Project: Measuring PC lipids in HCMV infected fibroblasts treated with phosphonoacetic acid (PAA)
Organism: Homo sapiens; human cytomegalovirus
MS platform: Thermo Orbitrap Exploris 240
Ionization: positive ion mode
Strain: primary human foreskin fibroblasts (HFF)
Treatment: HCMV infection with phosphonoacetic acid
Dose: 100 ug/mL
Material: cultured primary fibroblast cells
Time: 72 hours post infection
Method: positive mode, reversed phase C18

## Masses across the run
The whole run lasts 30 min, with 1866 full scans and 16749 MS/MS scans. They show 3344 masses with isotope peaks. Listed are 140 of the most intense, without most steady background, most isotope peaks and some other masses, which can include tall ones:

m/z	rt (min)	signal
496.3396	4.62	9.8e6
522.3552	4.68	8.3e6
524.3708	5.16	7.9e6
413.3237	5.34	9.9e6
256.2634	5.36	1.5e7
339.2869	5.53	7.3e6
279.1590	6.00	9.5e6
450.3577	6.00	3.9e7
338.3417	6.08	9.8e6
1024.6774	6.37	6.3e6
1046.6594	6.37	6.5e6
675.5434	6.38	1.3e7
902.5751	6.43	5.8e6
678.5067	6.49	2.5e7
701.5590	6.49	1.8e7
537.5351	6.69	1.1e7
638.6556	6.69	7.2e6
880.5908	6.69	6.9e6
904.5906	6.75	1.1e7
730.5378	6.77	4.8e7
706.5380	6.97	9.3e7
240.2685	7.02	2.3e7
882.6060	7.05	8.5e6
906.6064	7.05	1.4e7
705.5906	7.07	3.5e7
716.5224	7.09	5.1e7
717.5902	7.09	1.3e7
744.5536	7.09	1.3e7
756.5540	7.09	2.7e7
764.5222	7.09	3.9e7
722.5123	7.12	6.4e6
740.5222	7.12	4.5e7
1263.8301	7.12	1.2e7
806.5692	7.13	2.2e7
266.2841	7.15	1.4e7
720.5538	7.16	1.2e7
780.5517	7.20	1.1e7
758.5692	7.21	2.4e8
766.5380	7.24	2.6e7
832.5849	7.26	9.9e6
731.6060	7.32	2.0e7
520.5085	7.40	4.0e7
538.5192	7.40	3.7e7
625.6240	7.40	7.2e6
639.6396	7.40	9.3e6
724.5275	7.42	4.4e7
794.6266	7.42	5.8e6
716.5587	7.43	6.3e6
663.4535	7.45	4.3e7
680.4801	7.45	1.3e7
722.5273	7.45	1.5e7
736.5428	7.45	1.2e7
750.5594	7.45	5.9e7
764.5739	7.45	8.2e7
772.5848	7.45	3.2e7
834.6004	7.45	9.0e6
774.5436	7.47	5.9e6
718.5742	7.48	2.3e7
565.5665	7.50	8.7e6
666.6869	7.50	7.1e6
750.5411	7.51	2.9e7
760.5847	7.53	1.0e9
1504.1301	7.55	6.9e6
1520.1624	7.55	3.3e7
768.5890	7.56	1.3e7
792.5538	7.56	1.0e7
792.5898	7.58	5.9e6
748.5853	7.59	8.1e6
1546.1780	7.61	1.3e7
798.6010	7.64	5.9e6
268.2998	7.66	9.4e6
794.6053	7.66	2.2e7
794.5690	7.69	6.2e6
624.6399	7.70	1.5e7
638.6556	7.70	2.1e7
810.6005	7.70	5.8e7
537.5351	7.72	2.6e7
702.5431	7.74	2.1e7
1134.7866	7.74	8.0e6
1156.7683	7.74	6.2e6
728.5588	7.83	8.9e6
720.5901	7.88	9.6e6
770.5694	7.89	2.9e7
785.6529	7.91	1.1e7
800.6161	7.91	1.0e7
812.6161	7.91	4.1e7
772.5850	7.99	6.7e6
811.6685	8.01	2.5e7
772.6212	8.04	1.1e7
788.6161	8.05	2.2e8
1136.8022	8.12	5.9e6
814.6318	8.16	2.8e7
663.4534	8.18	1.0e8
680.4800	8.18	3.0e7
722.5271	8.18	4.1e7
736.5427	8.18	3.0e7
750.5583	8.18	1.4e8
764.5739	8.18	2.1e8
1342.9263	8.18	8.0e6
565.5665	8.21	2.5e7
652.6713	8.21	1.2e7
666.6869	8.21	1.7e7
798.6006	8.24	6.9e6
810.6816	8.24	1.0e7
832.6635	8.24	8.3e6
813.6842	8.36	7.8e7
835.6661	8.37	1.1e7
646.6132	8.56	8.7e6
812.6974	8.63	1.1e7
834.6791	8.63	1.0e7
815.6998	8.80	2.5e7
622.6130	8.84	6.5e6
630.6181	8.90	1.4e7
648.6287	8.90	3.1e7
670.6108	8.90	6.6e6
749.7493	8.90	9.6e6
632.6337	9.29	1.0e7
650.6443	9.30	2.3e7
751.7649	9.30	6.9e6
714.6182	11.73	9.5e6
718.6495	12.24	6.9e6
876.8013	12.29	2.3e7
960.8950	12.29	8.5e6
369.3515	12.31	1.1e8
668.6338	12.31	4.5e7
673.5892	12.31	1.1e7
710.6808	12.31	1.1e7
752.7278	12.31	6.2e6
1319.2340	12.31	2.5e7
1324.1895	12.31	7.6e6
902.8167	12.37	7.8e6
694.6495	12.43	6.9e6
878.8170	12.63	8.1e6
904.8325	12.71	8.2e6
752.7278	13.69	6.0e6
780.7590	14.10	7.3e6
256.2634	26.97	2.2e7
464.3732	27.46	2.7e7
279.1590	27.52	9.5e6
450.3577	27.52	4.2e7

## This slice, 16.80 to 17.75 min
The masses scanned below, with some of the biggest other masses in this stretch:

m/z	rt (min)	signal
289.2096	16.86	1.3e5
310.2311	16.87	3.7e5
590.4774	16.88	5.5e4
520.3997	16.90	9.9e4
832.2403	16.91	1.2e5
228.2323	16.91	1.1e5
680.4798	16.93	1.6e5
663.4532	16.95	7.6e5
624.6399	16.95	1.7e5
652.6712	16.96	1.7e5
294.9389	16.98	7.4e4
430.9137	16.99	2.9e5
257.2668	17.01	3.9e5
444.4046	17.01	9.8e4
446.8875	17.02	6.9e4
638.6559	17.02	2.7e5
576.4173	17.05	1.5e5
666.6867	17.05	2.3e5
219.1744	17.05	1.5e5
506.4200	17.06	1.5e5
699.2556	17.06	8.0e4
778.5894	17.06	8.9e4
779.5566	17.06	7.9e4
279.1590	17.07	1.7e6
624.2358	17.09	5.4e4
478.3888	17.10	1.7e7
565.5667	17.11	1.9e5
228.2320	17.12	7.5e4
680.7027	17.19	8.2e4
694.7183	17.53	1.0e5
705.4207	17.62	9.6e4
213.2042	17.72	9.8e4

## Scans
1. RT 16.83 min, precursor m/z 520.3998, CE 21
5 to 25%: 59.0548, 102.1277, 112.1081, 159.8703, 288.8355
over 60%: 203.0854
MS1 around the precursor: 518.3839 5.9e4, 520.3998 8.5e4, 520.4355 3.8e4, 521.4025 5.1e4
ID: Formula candidates: C31H54NO5+ 0.33. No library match.

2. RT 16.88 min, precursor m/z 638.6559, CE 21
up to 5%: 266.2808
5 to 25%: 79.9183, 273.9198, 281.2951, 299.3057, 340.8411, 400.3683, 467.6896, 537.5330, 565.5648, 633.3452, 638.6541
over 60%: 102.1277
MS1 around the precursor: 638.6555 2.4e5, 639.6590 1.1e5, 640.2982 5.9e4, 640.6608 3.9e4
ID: Formula candidates: C40H84N3O2+ 0.27. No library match.

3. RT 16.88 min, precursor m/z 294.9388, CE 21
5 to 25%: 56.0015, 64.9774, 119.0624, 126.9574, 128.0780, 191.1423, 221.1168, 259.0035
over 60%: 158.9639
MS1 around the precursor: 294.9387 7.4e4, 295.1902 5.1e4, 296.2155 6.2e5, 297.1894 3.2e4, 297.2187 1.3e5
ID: Likely salt cluster ion. This scan alone may not settle the call.

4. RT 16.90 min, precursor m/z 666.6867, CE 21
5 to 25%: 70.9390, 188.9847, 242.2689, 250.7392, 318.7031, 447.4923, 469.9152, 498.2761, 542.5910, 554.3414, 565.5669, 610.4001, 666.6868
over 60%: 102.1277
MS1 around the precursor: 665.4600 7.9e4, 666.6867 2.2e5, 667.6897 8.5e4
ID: Formula candidates: C42H88N3O2+ 0.13. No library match.

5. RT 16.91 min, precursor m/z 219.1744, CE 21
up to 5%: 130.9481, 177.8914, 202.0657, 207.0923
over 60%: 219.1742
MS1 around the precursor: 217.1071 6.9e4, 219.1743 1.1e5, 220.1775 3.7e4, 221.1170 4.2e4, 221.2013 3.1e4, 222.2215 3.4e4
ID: Tentative composition C15H23O+. This scan alone may not settle the call.

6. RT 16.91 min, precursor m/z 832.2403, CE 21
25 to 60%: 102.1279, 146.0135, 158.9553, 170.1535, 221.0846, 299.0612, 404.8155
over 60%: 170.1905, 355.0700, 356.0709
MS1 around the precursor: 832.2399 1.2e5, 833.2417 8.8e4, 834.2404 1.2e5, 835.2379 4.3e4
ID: Likely siloxane background ion. This scan alone may not settle the call.

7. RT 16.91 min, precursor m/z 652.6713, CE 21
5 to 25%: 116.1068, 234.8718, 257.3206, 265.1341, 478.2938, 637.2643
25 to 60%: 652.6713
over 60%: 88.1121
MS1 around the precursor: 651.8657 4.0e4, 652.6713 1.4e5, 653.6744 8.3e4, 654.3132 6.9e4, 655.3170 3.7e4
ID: Formula candidates: C41H86N3O2+ 0.33. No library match.

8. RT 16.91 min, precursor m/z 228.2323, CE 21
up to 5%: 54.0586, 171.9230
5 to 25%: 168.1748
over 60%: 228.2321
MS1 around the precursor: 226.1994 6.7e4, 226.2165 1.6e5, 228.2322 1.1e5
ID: Tentative composition C14H30NO+.
Peak formulas, by exact mass:
- m/z 228.2321 precursor
- m/z 168.1748 C11H22N+ (loss of C3H8O)

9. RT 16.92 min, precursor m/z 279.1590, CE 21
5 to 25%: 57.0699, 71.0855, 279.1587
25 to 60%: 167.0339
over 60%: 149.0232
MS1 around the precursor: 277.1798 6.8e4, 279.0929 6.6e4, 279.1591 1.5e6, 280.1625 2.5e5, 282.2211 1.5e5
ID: [M+H]+ of C16H22O4; best candidate, uncertain: MEHP, CCCCC(CC)COC(=O)c1ccccc1C(=O)O. Class: Benzene and substituted derivatives.
Peak formulas, by exact mass:
- m/z 279.1587 precursor
- m/z 167.0339 C8H7O4+ (loss of C8H16)
- m/z 149.0232 C8H5O3+ (loss of C8H18O)
- m/z 71.0855 C5H11+
- m/z 57.0699 C4H9+
Candidates for C16H22O4 [M+H]+, with the chance of each:
- MEHP, CCCCC(CC)COC(=O)c1ccccc1C(=O)O 67%
- Octyl hydrogen phthalate, CCCCCCCCOC(=O)c1ccccc1C(=O)O 4%
- something else 29%

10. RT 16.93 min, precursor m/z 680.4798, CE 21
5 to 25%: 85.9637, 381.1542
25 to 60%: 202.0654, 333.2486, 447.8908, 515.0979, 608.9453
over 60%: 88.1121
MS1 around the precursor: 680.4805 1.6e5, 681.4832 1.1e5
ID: Tentative composition C42H67NO4P+. Another ion of the same compound would help confirm this.

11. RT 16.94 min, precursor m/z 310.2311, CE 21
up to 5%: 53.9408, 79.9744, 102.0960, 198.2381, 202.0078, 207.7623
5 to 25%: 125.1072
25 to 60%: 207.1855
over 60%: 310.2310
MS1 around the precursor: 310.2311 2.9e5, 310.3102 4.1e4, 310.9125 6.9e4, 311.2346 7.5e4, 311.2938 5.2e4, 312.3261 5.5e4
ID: [M+H]+ of C17H31N3S; best candidate, uncertain: N,N'-dicyclohexylthiomorpholine-4-carboximidamide, C1CCC(N=C(NC2CCCCC2)N2CCSCC2)CC1. This scan alone may not settle the call.
Peak formulas, by exact mass:
- m/z 310.2310 precursor
- m/z 207.1855 C13H23N2+ (loss of C4H9NS)
- m/z 125.1072 C7H13N2+ (loss of C10H19NS)
Candidates for C17H31N3S [M+H]+, with the chance of each:
- N,N'-dicyclohexylthiomorpholine-4-carboximidamide, C1CCC(N=C(NC2CCCCC2)N2CCSCC2)CC1 52%
- something else 48%

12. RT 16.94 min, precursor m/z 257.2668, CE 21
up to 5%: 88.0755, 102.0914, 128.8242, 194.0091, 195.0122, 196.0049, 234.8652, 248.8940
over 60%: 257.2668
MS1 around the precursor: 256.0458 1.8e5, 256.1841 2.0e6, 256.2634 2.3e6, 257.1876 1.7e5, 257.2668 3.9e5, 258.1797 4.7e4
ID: Formula: undetermined. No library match.

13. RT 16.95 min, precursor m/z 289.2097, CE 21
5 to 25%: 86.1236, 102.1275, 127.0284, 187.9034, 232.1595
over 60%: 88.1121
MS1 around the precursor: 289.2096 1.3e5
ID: Formula: undetermined. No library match.

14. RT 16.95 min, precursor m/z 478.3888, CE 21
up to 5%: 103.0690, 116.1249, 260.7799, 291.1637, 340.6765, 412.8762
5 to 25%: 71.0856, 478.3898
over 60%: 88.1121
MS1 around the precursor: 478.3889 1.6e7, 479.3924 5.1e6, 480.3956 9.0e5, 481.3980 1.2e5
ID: Tentative composition C29H52NO4+. Class: Steroids and steroid derivatives.
Peak formulas, by exact mass:
- m/z 478.3898 precursor
- m/z 88.1121 C5H14N+
- m/z 71.0856 C5H11+

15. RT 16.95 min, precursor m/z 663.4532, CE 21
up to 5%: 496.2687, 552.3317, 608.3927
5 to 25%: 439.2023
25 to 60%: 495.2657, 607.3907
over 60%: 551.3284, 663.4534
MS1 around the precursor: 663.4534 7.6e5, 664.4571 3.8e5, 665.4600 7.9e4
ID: [M+H]+ of C42H63O4P, probably Tris(2,4-di-tert-butylphenyl)phosphate, CC(C)(C)c1ccc(OP(=O)(Oc2ccc(C(C)(C)C)cc2C(C)(C)C)Oc2ccc(C(C)(C)C)cc2C(C)(C)C)c(C(C)(C)C)c1. Class: Organic phosphoric acids and derivatives.
Peak formulas, by exact mass:
- m/z 663.4534 precursor
- m/z 607.3907 C38H56O4P+ (loss of C4H8)
- m/z 551.3284 C34H48O4P+ (loss of C8H16)
- m/z 495.2657 C30H40O4P+ (loss of C12H24)
- m/z 439.2023 C26H32O4P+
Candidates for C42H63O4P [M+H]+, with the chance of each:
- Tris(2,4-di-tert-butylphenyl)phosphate, CC(C)(C)c1ccc(OP(=O)(Oc2ccc(C(C)(C)C)cc2C(C)(C)C)Oc2ccc(C(C)(C)C)cc2C(C)(C)C)c(C(C)(C)C)c1 81%
- something else 19%

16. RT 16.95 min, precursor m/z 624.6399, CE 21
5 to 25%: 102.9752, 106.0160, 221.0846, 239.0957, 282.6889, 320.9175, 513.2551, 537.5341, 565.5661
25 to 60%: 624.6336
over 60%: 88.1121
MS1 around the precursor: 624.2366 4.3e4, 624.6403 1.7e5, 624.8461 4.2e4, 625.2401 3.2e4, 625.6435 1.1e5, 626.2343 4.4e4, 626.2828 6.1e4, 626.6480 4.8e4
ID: Losses from the precursor: C3H9N to 565.5661. Formula candidates: C39H82N3O2+ 0.27. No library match.

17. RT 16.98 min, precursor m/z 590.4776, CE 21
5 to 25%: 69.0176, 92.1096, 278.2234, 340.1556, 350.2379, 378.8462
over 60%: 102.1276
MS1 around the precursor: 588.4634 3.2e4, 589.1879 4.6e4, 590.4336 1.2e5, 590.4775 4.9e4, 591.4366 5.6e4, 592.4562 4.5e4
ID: Formula candidates: C36H64NO5+ 0.32. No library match. The spectrum may be mixed.

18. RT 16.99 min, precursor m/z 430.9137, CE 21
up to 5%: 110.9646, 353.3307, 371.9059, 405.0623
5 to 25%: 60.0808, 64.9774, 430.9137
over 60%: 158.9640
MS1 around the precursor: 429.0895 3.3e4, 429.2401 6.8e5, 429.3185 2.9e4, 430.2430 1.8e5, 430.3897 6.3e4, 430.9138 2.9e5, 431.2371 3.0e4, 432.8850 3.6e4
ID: Likely salt cluster ion. This scan alone may not settle the call.

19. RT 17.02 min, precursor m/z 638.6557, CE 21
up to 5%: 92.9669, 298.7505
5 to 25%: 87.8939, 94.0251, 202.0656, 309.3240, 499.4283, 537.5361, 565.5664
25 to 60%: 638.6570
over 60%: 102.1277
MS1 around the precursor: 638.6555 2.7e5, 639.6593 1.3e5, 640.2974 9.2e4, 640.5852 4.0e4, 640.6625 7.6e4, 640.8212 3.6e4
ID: Formula candidates: C40H84N3O2+ 0.49. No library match.

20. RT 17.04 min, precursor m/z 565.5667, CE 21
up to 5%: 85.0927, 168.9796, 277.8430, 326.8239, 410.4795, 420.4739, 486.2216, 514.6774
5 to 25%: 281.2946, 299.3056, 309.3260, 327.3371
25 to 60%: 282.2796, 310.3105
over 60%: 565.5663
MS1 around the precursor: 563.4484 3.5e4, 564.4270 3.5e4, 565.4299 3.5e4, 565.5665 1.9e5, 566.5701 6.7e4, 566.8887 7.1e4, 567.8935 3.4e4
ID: [M+H]+ of C36H72N2O2; probably N-[2-(hexadecanoylamino)ethyl]octadecanamide, CCCCCCCCCCCCCCCCCC(=O)NCCNC(=O)CCCCCCCCCCCCCCC or a near isomer.
Peak formulas, by exact mass:
- m/z 565.5663 precursor
- m/z 327.3371 C20H43N2O+
- m/z 310.3105 C20H40NO+
- m/z 309.3260 C20H41N2+
- m/z 299.3056 C18H39N2O+
- m/z 282.2796 C18H36NO+
- m/z 281.2946 C18H37N2+

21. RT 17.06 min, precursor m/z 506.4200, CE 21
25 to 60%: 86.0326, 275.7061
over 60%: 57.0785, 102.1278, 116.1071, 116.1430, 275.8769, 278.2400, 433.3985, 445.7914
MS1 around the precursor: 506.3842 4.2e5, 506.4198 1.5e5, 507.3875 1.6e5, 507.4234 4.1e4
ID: Tentative composition C31H56NO4+. This scan alone may not settle the call. Much of the strong signal is not assigned to this ion. The spectrum may be mixed.

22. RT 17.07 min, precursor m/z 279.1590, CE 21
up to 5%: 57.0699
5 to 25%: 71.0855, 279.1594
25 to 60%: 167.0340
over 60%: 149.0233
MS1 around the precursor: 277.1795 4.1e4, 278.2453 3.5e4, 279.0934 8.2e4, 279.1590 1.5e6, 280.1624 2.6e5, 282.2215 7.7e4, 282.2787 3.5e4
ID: [M+H]+ of C16H22O4; best candidate, uncertain: MEHP, CCCCC(CC)COC(=O)c1ccccc1C(=O)O. Class: Benzene and substituted derivatives.
Peak formulas, by exact mass:
- m/z 279.1594 precursor
- m/z 167.0340 C8H7O4+ (loss of C8H16)
- m/z 149.0233 C8H5O3+ (loss of C8H18O)
- m/z 71.0855 C5H11+
- m/z 57.0699 C4H9+
Candidates for C16H22O4 [M+H]+, with the chance of each:
- MEHP, CCCCC(CC)COC(=O)c1ccccc1C(=O)O 67%
- Octyl hydrogen phthalate, CCCCCCCCOC(=O)c1ccccc1C(=O)O 4%
- something else 29%

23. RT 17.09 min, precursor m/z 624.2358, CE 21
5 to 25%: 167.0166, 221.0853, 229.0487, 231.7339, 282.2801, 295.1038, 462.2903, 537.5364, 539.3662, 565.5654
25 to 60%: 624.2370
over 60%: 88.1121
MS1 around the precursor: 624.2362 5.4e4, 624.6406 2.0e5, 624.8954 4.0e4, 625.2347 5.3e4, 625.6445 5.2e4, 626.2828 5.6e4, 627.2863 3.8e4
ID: Formula: undetermined. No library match. The spectrum may be mixed.

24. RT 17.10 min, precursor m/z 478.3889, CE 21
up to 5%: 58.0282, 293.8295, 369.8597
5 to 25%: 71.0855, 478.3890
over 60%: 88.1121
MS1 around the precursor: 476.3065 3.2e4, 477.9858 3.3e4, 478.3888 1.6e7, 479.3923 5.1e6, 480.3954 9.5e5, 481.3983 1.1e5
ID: Tentative composition C29H52NO4+. Class: Steroids and steroid derivatives.
Peak formulas, by exact mass:
- m/z 478.3890 precursor
- m/z 88.1121 C5H14N+
- m/z 71.0855 C5H11+

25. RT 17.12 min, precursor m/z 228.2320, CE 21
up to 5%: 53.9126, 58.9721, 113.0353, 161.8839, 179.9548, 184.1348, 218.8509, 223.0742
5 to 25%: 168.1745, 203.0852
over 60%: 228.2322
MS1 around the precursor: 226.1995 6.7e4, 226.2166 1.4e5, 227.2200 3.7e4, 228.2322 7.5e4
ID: Tentative composition C14H30NO+.

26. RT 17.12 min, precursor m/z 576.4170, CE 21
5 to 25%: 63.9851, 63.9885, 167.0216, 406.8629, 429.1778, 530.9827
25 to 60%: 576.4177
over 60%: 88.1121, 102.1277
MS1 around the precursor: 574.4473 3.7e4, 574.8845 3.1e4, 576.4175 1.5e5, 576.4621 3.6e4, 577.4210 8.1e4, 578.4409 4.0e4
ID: Formula candidates: C34H59NO4P+ 0.12. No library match.

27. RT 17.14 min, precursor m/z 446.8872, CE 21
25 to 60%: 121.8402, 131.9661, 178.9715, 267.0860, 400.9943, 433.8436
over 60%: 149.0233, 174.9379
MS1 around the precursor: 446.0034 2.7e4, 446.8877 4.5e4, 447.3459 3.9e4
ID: Likely inorganic or metal-containing ion.

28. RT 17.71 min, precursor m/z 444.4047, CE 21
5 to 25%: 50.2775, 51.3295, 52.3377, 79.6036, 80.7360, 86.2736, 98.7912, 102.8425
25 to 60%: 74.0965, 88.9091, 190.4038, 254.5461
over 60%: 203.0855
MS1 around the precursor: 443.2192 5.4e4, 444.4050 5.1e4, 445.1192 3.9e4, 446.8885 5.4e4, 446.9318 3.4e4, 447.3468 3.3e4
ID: Tentative composition C26H54NO4+. Much of the strong signal is not assigned to this ion.

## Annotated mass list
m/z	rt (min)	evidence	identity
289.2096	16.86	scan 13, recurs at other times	unknown (perhaps background, or a peak's tail)
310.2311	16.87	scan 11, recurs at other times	tentatively N,N'-dicyclohexylthiomorpholine-4-carboximidamide, C17H31N3S [M+H]+ (perhaps background, or a peak's tail)
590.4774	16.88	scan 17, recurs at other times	unknown (perhaps background, or a peak's tail)
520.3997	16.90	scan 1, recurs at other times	unknown (perhaps background, or a peak's tail)
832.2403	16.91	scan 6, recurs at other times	probably a siloxane background ion (perhaps background, or a peak's tail)
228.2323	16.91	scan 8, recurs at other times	tentatively C14H30NO+ (perhaps background, or a peak's tail)
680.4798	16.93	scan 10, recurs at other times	tentatively C42H67NO4P+ (perhaps background, or a peak's tail)
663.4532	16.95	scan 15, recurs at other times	likely Tris(2,4-di-tert-butylphenyl)phosphate, C42H63O4P [M+H]+, usually a lab contaminant (perhaps background, or a peak's tail)
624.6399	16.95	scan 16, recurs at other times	unknown (perhaps background, or a peak's tail)
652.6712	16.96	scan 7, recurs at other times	unknown (perhaps background, or a peak's tail)
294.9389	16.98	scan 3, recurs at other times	probably a salt cluster ion (perhaps background, or a peak's tail)
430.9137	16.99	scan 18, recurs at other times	probably a salt cluster ion (perhaps background, or a peak's tail)
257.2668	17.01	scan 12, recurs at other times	unknown (perhaps background, or a peak's tail)
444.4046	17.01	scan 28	tentatively C26H54NO4+ (the spectrum may be mixed)
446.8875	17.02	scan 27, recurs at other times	probably an inorganic or metal-containing ion (perhaps background, or a peak's tail)
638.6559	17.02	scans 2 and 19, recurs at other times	unknown (perhaps background, or a peak's tail)
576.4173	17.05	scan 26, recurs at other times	unknown (perhaps background, or a peak's tail)
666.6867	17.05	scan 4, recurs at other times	unknown (perhaps background, or a peak's tail)
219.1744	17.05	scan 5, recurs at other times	tentatively C15H23O+ (perhaps background, or a peak's tail)
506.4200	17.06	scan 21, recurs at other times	tentatively C31H56NO4+ (the spectrum may be mixed) (perhaps background, or a peak's tail)
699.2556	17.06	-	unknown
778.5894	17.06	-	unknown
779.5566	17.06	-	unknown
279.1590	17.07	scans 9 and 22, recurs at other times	tentatively MEHP, C16H22O4 [M+H]+, usually a lab contaminant (perhaps background, or a peak's tail)
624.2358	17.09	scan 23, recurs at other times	unknown (perhaps background, or a peak's tail)
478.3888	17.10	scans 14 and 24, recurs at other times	tentatively C29H52NO4+ (perhaps background, or a peak's tail)
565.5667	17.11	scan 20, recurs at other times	likely N-[2-(hexadecanoylamino)ethyl]octadecanamide or an isomer, C36H72N2O2 [M+H]+, usually a lab contaminant (perhaps background, or a peak's tail)
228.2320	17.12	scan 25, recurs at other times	tentatively C14H30NO+ (perhaps background, or a peak's tail)
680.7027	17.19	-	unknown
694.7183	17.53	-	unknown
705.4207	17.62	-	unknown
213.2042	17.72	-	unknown